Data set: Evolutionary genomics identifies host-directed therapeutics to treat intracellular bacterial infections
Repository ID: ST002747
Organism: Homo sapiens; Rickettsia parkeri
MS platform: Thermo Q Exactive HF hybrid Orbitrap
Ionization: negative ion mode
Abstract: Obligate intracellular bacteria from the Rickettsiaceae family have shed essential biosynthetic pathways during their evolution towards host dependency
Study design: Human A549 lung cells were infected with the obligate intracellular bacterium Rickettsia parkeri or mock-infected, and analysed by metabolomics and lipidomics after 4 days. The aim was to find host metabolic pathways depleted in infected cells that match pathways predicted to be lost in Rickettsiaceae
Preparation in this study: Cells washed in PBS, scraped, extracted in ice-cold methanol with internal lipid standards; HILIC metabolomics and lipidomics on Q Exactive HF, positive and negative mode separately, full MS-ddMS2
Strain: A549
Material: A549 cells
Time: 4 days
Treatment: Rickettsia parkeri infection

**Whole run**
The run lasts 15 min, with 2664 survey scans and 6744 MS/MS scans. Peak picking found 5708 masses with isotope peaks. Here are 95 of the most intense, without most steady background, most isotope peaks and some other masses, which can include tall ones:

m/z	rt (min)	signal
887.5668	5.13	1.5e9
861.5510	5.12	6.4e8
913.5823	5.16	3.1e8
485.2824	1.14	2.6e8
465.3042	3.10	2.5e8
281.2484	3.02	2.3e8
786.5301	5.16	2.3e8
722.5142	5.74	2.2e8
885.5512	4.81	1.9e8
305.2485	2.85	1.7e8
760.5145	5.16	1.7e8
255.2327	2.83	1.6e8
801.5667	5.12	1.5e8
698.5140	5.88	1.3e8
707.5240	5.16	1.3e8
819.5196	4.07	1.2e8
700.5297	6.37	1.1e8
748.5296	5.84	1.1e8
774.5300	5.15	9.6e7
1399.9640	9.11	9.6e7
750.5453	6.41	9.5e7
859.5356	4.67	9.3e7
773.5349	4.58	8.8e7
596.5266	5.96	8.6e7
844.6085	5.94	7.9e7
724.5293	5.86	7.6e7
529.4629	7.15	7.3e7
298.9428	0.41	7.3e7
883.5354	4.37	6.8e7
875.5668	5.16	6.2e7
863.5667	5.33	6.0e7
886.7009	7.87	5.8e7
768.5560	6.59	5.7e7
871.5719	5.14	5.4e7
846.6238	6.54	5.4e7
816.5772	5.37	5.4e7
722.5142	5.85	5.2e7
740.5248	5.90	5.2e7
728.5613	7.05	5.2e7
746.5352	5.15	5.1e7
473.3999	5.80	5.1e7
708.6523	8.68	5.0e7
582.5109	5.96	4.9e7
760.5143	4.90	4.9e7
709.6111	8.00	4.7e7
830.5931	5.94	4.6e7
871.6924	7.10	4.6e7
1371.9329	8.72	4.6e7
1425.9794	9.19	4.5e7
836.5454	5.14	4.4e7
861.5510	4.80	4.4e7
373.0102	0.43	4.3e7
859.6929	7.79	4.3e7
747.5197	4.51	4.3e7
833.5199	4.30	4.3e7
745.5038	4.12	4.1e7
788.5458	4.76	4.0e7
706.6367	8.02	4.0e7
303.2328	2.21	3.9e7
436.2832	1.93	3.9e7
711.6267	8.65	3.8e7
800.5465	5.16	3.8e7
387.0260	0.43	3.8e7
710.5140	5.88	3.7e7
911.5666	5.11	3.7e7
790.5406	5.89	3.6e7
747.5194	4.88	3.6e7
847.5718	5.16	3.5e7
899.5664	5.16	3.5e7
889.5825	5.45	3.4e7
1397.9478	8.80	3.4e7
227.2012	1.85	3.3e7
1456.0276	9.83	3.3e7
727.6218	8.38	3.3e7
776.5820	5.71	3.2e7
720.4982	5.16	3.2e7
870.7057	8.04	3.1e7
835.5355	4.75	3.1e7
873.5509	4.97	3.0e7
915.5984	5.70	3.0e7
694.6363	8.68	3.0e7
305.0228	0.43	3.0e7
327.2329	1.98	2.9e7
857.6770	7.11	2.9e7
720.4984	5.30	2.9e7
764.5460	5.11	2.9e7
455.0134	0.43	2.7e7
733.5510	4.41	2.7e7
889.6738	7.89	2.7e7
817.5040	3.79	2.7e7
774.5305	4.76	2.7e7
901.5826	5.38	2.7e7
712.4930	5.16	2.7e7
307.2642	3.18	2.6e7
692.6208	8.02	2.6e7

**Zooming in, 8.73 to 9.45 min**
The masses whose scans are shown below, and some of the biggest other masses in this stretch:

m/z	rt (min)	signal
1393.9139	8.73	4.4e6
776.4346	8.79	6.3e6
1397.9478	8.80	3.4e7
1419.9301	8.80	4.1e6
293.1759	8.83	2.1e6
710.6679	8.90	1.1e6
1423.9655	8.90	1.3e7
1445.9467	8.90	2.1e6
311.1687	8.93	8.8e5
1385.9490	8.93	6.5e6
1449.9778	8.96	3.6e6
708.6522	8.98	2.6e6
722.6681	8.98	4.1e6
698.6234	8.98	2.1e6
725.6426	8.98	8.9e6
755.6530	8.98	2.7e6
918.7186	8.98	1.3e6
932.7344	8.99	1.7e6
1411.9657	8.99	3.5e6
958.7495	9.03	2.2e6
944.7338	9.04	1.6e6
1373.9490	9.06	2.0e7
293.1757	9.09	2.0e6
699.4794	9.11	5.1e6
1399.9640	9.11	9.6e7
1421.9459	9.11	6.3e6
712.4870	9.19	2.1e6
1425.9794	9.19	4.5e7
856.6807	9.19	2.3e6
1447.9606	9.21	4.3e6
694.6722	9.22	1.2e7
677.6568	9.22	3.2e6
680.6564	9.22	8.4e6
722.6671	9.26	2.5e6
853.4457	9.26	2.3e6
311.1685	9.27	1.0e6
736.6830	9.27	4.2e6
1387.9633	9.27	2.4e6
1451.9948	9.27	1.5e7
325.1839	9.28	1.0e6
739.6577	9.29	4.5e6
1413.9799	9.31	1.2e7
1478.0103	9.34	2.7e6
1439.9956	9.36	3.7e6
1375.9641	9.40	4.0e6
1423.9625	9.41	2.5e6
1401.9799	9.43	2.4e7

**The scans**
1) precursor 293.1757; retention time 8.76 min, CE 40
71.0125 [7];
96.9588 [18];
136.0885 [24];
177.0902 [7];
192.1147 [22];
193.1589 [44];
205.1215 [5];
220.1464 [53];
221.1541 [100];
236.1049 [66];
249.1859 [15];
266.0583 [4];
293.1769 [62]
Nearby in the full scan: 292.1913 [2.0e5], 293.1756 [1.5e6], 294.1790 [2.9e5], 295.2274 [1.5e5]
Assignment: Formula only (level 4): ion C17H25O4-; adduct uncertain.
Peaks: m/z 136.0885 C9H12O-•; m/z 192.1147 C12H16O2-•; m/z 193.1589 C13H21O-; m/z 220.1464 C14H20O2-•; m/z 221.1541 C14H21O2-; m/z 236.1049 C13H16O4-•; m/z 249.1859 C16H25O2-; m/z 293.1769 precursor

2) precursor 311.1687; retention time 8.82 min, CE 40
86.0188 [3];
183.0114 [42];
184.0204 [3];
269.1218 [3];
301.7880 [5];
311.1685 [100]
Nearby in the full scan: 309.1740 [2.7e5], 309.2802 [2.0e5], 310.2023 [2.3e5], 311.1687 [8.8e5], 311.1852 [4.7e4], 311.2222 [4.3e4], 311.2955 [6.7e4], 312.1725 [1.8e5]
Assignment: Likely formula C17H28O3S ([M-H]-, ion C17H27O3S-). Confidence 0.96. Likely class: Benzene and substituted derivatives.
Peaks: m/z 183.0114 C8H7O3S-; m/z 269.1218 C14H21O3S-; m/z 311.1685 precursor
Possible structures for C17H28O3S [M-H]- (probability): 4-undecan-3-ylbenzenesulfonic acid, CCCCCCCCC(CC)c1ccc(S(=O)(=O)O)cc1: 0.13; 4-undecan-6-ylbenzenesulfonic acid, CCCCCC(CCCCC)c1ccc(S(=O)(=O)O)cc1: 0.11; C11-LAS, CCCCCCC(CCCC)c1ccc(S(=O)(=O)O)cc1: 0.07; 4-undecan-2-ylbenzenesulfonic acid, CCCCCCCCCC(C)c1ccc(S(=O)(=O)O)cc1: 0.07; something else: 0.62

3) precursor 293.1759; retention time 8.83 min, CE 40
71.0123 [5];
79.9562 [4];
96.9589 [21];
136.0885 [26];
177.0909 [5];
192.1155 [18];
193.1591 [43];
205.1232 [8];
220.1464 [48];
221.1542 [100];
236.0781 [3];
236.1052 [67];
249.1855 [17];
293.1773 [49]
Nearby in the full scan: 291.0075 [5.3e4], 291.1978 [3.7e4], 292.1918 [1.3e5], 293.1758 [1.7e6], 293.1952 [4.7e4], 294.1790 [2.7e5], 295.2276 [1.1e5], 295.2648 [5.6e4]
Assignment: Level 4: C17H25O4-.
Peaks: m/z 136.0885 C9H12O-•; m/z 177.0909 C11H13O2-; m/z 192.1155 C12H16O2-•; m/z 193.1591 C13H21O-; m/z 205.1232 C13H17O2-; m/z 220.1464 C14H20O2-•; m/z 221.1542 C14H21O2-; m/z 236.1052 C13H16O4-•; m/z 249.1855 C16H25O2-; m/z 293.1773 precursor

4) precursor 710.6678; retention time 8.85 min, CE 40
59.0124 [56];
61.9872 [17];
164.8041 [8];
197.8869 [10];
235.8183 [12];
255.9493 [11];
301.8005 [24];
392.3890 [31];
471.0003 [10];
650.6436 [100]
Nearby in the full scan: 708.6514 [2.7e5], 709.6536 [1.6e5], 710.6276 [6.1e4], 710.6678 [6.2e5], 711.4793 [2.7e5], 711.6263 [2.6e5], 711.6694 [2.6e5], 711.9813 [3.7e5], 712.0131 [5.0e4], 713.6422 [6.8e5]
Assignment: Ion formula C44H88NO5-; adduct and structure open. Confidence 1.00. Likely class: Sphingolipids.
Peaks: m/z 392.3890 C26H50NO-; m/z 650.6436 C42H84NO3-

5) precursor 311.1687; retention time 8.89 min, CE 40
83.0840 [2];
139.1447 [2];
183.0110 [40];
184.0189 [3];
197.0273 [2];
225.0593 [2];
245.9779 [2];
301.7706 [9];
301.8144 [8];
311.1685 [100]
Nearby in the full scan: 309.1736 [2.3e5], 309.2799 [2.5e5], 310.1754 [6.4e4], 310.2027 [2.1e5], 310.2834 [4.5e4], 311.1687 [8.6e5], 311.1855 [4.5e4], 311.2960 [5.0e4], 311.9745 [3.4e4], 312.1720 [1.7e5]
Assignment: Likely formula C17H28O3S ([M-H]-, ion C17H27O3S-). Confidence 0.94.
Peaks: m/z 183.0110 C8H7O3S-; m/z 197.0273 C9H9O3S-; m/z 225.0593 C11H13O3S-; m/z 311.1685 precursor
Possible structures for C17H28O3S [M-H]- (probability): 4-undecan-3-ylbenzenesulfonic acid, CCCCCCCCC(CC)c1ccc(S(=O)(=O)O)cc1: 0.13; 4-undecan-6-ylbenzenesulfonic acid, CCCCCC(CCCCC)c1ccc(S(=O)(=O)O)cc1: 0.11; C11-LAS, CCCCCCC(CCCC)c1ccc(S(=O)(=O)O)cc1: 0.07; 4-undecan-2-ylbenzenesulfonic acid, CCCCCCCCCC(C)c1ccc(S(=O)(=O)O)cc1: 0.07; something else: 0.62

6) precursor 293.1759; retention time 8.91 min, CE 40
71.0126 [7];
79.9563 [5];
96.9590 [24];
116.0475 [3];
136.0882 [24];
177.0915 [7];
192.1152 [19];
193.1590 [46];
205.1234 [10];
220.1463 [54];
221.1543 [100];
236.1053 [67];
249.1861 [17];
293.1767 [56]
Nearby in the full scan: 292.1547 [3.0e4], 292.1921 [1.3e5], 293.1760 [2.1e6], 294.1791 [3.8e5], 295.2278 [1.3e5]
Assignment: Formula only (level 4): ion C17H25O4-; adduct uncertain.
Peaks: m/z 136.0882 C9H12O-•; m/z 177.0915 C11H13O2-; m/z 192.1152 C12H16O2-•; m/z 193.1590 C13H21O-; m/z 205.1234 C13H17O2-; m/z 220.1463 C14H20O2-•; m/z 221.1543 C14H21O2-; m/z 236.1053 C13H16O4-•; m/z 249.1861 C16H25O2-; m/z 293.1767 precursor

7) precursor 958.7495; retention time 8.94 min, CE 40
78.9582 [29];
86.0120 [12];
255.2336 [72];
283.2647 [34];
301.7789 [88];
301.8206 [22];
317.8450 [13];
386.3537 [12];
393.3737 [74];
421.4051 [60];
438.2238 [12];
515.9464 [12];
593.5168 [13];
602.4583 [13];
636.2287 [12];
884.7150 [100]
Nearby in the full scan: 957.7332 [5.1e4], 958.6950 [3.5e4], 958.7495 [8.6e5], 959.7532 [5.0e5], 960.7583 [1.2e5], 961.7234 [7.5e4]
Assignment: [M+CH3COO]- of PC 18:0_26:1, C52H102NO8P (rule-based lipid annotation).
Peaks: m/z 78.9582 O3P-; m/z 283.2647 C18H35O2-; m/z 386.3537 C27H46O-•; m/z 393.3737 C26H49O2-; m/z 421.4051 C28H53O2-

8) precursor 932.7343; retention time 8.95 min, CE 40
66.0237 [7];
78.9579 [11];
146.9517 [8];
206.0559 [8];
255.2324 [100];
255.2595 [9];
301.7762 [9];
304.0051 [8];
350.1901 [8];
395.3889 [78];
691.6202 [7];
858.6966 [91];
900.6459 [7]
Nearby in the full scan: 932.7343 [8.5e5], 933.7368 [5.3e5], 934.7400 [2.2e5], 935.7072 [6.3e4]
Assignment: Fragments are those of a phosphatidylcholine. Mass fits PC 16:0_26:0, C50H100NO8P, as [M+CH3COO]-.
Peaks: m/z 255.2324 C16H31O2-; m/z 395.3889 C26H51O2-; m/z 858.6966 C49H97NO8P-

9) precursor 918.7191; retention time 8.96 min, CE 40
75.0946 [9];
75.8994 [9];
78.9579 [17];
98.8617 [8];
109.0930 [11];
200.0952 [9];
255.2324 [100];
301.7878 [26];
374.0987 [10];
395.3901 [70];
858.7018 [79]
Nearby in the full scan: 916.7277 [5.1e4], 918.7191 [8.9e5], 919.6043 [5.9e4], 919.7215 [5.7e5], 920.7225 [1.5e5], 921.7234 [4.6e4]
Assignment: Comes out with scan 8, and together they fit one molecule, C50H100NO8P, as [M+CH3COO]- there and [M+HCOO]- here. The ion is then C51H101NO10P-.
Peaks: m/z 255.2324 C16H31O2-; m/z 395.3901 C26H51O2-

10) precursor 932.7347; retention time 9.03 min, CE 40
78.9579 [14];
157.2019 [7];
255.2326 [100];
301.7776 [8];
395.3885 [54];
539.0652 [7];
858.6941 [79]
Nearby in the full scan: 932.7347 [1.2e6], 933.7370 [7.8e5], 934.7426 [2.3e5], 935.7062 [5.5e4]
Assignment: phosphatidylcholine; PC 16:0_26:0; C50H100NO8P; [M+CH3COO]-.
Peaks: m/z 255.2326 C16H31O2-; m/z 395.3885 C26H51O2-; m/z 858.6941 C49H97NO8P-

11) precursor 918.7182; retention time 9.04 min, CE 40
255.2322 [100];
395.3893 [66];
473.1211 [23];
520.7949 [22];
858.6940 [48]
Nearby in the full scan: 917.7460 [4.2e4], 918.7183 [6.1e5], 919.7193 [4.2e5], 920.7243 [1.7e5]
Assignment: Comes out with scan 8, and together they fit one molecule, C50H100NO8P, as [M+CH3COO]- there and [M+HCOO]- here. Level 3: PC 16:0_26:0 | C50H100NO8P | [M+HCOO]-. Branching and the place of the chain on the backbone are not determined.
Peaks: m/z 255.2322 C16H31O2-; m/z 395.3893 C26H51O2-; m/z 858.6940 C49H97NO8P-

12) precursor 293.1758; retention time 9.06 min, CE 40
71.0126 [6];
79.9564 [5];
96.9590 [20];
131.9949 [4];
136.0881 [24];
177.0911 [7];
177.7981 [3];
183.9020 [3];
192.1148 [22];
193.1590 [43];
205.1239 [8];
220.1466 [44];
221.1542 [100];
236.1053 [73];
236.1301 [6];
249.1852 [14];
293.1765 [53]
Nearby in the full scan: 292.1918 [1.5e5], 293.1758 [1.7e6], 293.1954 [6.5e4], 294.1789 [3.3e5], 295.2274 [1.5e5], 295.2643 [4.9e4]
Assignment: Level 4: C17H25O4-.
Peaks: m/z 177.0911 C11H13O2-; m/z 192.1148 C12H16O2-•; m/z 193.1590 C13H21O-; m/z 205.1239 C13H17O2-; m/z 220.1466 C14H20O2-•; m/z 221.1542 C14H21O2-; m/z 236.1053 C13H16O4-•; m/z 249.1852 C16H25O2-; m/z 293.1765 precursor

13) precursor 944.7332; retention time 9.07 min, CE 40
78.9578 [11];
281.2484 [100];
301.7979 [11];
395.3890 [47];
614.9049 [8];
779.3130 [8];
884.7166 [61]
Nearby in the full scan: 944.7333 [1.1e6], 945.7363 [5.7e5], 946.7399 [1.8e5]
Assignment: Elutes with scan 7, and together they fit one molecule, C52H102NO8P, as [M+CH3COO]- there and [M+HCOO]- here. That would make the ion C53H103NO10P-.
Peaks: m/z 281.2484 C18H33O2-; m/z 395.3890 C26H51O2-

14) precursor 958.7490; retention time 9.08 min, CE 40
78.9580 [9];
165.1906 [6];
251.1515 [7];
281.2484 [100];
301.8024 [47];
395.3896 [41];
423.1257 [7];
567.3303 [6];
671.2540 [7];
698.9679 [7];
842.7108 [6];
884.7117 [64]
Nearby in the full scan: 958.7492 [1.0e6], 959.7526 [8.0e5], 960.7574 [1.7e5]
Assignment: [M+CH3COO]- of PC 18:1_26:0, C52H102NO8P (rule-based lipid annotation). Chain lengths come from the fragments; sn-positions and double-bond positions are open.
Peaks: m/z 78.9580 O3P-; m/z 281.2484 C18H33O2-; m/z 395.3896 C26H51O2-; m/z 567.3303 C27H52O10P-; m/z 884.7117 C51H99NO8P-

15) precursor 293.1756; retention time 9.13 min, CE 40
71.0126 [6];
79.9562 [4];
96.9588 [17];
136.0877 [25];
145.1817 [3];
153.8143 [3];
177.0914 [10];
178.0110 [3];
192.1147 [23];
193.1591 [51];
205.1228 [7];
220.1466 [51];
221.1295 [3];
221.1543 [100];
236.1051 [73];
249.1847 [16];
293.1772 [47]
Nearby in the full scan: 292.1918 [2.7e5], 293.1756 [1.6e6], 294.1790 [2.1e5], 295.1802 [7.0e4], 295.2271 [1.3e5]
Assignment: The ion is best explained as C17H25O4-.
Peaks: m/z 177.0914 C11H13O2-; m/z 192.1147 C12H16O2-•; m/z 193.1591 C13H21O-; m/z 205.1228 C13H17O2-; m/z 220.1466 C14H20O2-•; m/z 221.1543 C14H21O2-; m/z 236.1051 C13H16O4-•; m/z 249.1847 C16H25O2-; m/z 293.1772 precursor

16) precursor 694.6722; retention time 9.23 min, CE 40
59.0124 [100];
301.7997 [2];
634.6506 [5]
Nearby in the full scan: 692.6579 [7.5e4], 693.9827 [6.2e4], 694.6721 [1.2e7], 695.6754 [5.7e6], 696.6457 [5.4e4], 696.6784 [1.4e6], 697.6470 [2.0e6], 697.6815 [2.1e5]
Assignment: Tentative composition C44H88NO4-. This scan alone may not settle the call.

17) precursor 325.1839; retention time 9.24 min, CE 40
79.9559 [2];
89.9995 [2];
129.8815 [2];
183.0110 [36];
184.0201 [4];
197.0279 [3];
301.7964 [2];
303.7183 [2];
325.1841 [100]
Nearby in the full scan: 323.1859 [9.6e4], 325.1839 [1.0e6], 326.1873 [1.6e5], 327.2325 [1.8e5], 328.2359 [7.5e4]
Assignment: [M-H]- of C18H30O3S; a weak lead is 4-dodecan-6-ylbenzenesulfonic acid, CCCCCCC(CCCCC)c1ccc(S(=O)(=O)O)cc1 or something close to it. Confidence 0.51.
Peaks: m/z 183.0110 C8H7O3S-; m/z 184.0201 C8H8O3S-•; m/z 197.0279 C9H9O3S-; m/z 325.1841 precursor

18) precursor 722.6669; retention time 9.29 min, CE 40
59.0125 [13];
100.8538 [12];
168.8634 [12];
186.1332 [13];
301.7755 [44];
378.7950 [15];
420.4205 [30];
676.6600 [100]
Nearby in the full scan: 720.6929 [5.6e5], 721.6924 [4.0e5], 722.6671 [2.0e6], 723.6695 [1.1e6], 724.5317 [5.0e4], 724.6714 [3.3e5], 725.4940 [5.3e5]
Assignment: Ion formula C45H88NO5-; adduct and structure open. Confidence 1.00.
Peaks: m/z 420.4205 C28H54NO-; m/z 676.6600 C44H86NO3-

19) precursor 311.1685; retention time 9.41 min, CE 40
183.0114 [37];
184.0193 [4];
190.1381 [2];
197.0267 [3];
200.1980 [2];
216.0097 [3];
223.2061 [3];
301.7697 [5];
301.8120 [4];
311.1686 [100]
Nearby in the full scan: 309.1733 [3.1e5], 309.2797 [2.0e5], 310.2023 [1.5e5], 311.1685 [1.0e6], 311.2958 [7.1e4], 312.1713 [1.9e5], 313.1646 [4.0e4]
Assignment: Likely formula C17H28O3S ([M-H]-, ion C17H27O3S-). Confidence 0.95.
Peaks: m/z 183.0114 C8H7O3S-; m/z 184.0193 C8H8O3S-•; m/z 197.0267 C9H9O3S-; m/z 223.2061 C15H27O-; m/z 311.1686 precursor
Possible structures for C17H28O3S [M-H]- (probability): 4-undecan-3-ylbenzenesulfonic acid, CCCCCCCCC(CC)c1ccc(S(=O)(=O)O)cc1: 0.13; 4-undecan-6-ylbenzenesulfonic acid, CCCCCC(CCCCC)c1ccc(S(=O)(=O)O)cc1: 0.11; C11-LAS, CCCCCCC(CCCC)c1ccc(S(=O)(=O)O)cc1: 0.07; 4-undecan-2-ylbenzenesulfonic acid, CCCCCCCCCC(C)c1ccc(S(=O)(=O)O)cc1: 0.07; something else: 0.62

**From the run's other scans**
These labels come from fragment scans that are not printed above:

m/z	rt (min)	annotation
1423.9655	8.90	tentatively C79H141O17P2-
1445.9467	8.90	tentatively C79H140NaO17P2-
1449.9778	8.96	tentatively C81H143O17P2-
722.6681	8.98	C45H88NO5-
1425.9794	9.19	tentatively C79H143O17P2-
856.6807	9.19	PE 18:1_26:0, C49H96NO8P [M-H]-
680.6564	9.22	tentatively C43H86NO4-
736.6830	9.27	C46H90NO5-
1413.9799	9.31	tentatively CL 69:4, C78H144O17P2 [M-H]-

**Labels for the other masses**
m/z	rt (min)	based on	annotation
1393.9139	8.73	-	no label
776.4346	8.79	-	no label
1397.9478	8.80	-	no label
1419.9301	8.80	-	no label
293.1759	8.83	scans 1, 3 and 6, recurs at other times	C17H25O4- (perhaps background, or a peak's tail)
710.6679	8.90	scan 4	C44H88NO5-
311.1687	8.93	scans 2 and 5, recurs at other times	probably C17H28O3S [M-H]- (perhaps background, or a peak's tail)
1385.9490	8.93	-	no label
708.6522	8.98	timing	probably [M+HCOO]- of the molecule that gives 722.6681 (C43H85NO3)
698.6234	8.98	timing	probably [M+Cl]- of the molecule that gives 722.6681 (C43H85NO3)
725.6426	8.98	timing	probably [M+NO3]- of the molecule that gives 722.6681 (C43H85NO3)
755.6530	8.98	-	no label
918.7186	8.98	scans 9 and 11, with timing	probably [M+HCOO]- of the molecule that gives 932.7344 (PC 16:0_26:0)
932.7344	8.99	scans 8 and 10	PC 16:0_26:0, C50H100NO8P [M+CH3COO]-
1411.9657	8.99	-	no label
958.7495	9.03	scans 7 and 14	PC 18:0_26:1, C52H102NO8P [M+CH3COO]-
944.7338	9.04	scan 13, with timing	probably [M+HCOO]- of the molecule that gives 958.7495 (PC 18:0_26:1)
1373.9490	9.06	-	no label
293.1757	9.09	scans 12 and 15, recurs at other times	C17H25O4- (perhaps background, or a peak's tail)
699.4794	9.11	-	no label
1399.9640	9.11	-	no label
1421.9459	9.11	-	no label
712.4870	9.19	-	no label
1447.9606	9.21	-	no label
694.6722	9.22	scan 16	tentatively C44H88NO4-
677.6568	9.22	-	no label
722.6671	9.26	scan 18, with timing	probably [M+HCOO]- of the molecule that gives 736.6830 (C44H87NO3)
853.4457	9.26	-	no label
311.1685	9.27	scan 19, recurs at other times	probably C17H28O3S [M-H]- (perhaps background, or a peak's tail)
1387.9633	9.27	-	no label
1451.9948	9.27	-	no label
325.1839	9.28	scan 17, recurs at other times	tentatively 4-dodecan-6-ylbenzenesulfonic acid or an isomer, C18H30O3S [M-H]-, usually a lab contaminant (perhaps background, or a peak's tail)
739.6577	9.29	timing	probably [M+NO3]- of the molecule that gives 736.6830 (C44H87NO3)
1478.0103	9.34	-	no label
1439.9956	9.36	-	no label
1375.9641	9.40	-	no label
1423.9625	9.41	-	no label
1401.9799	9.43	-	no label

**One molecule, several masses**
- At 8.98 min, 4 masses probably come from one molecule, C43H85NO3: 722.6681 [M+CH3COO]-, 708.6522 [M+HCOO]-, 698.6234 [M+Cl]- and 725.6426 [M+NO3]-.
- At 8.99 min, 2 masses probably come from one molecule, PC 16:0_26:0 (C50H100NO8P): 932.7344 [M+CH3COO]- and 918.7186 [M+HCOO]-.
- At 9.03 min, 2 masses probably come from one molecule, PC 18:0_26:1 (C52H102NO8P): 958.7495 [M+CH3COO]- and 944.7338 [M+HCOO]-.
- At 9.27 min, 3 masses probably come from one molecule, C44H87NO3: 736.6830 [M+CH3COO]-, 722.6671 [M+HCOO]- and 739.6577 [M+NO3]-.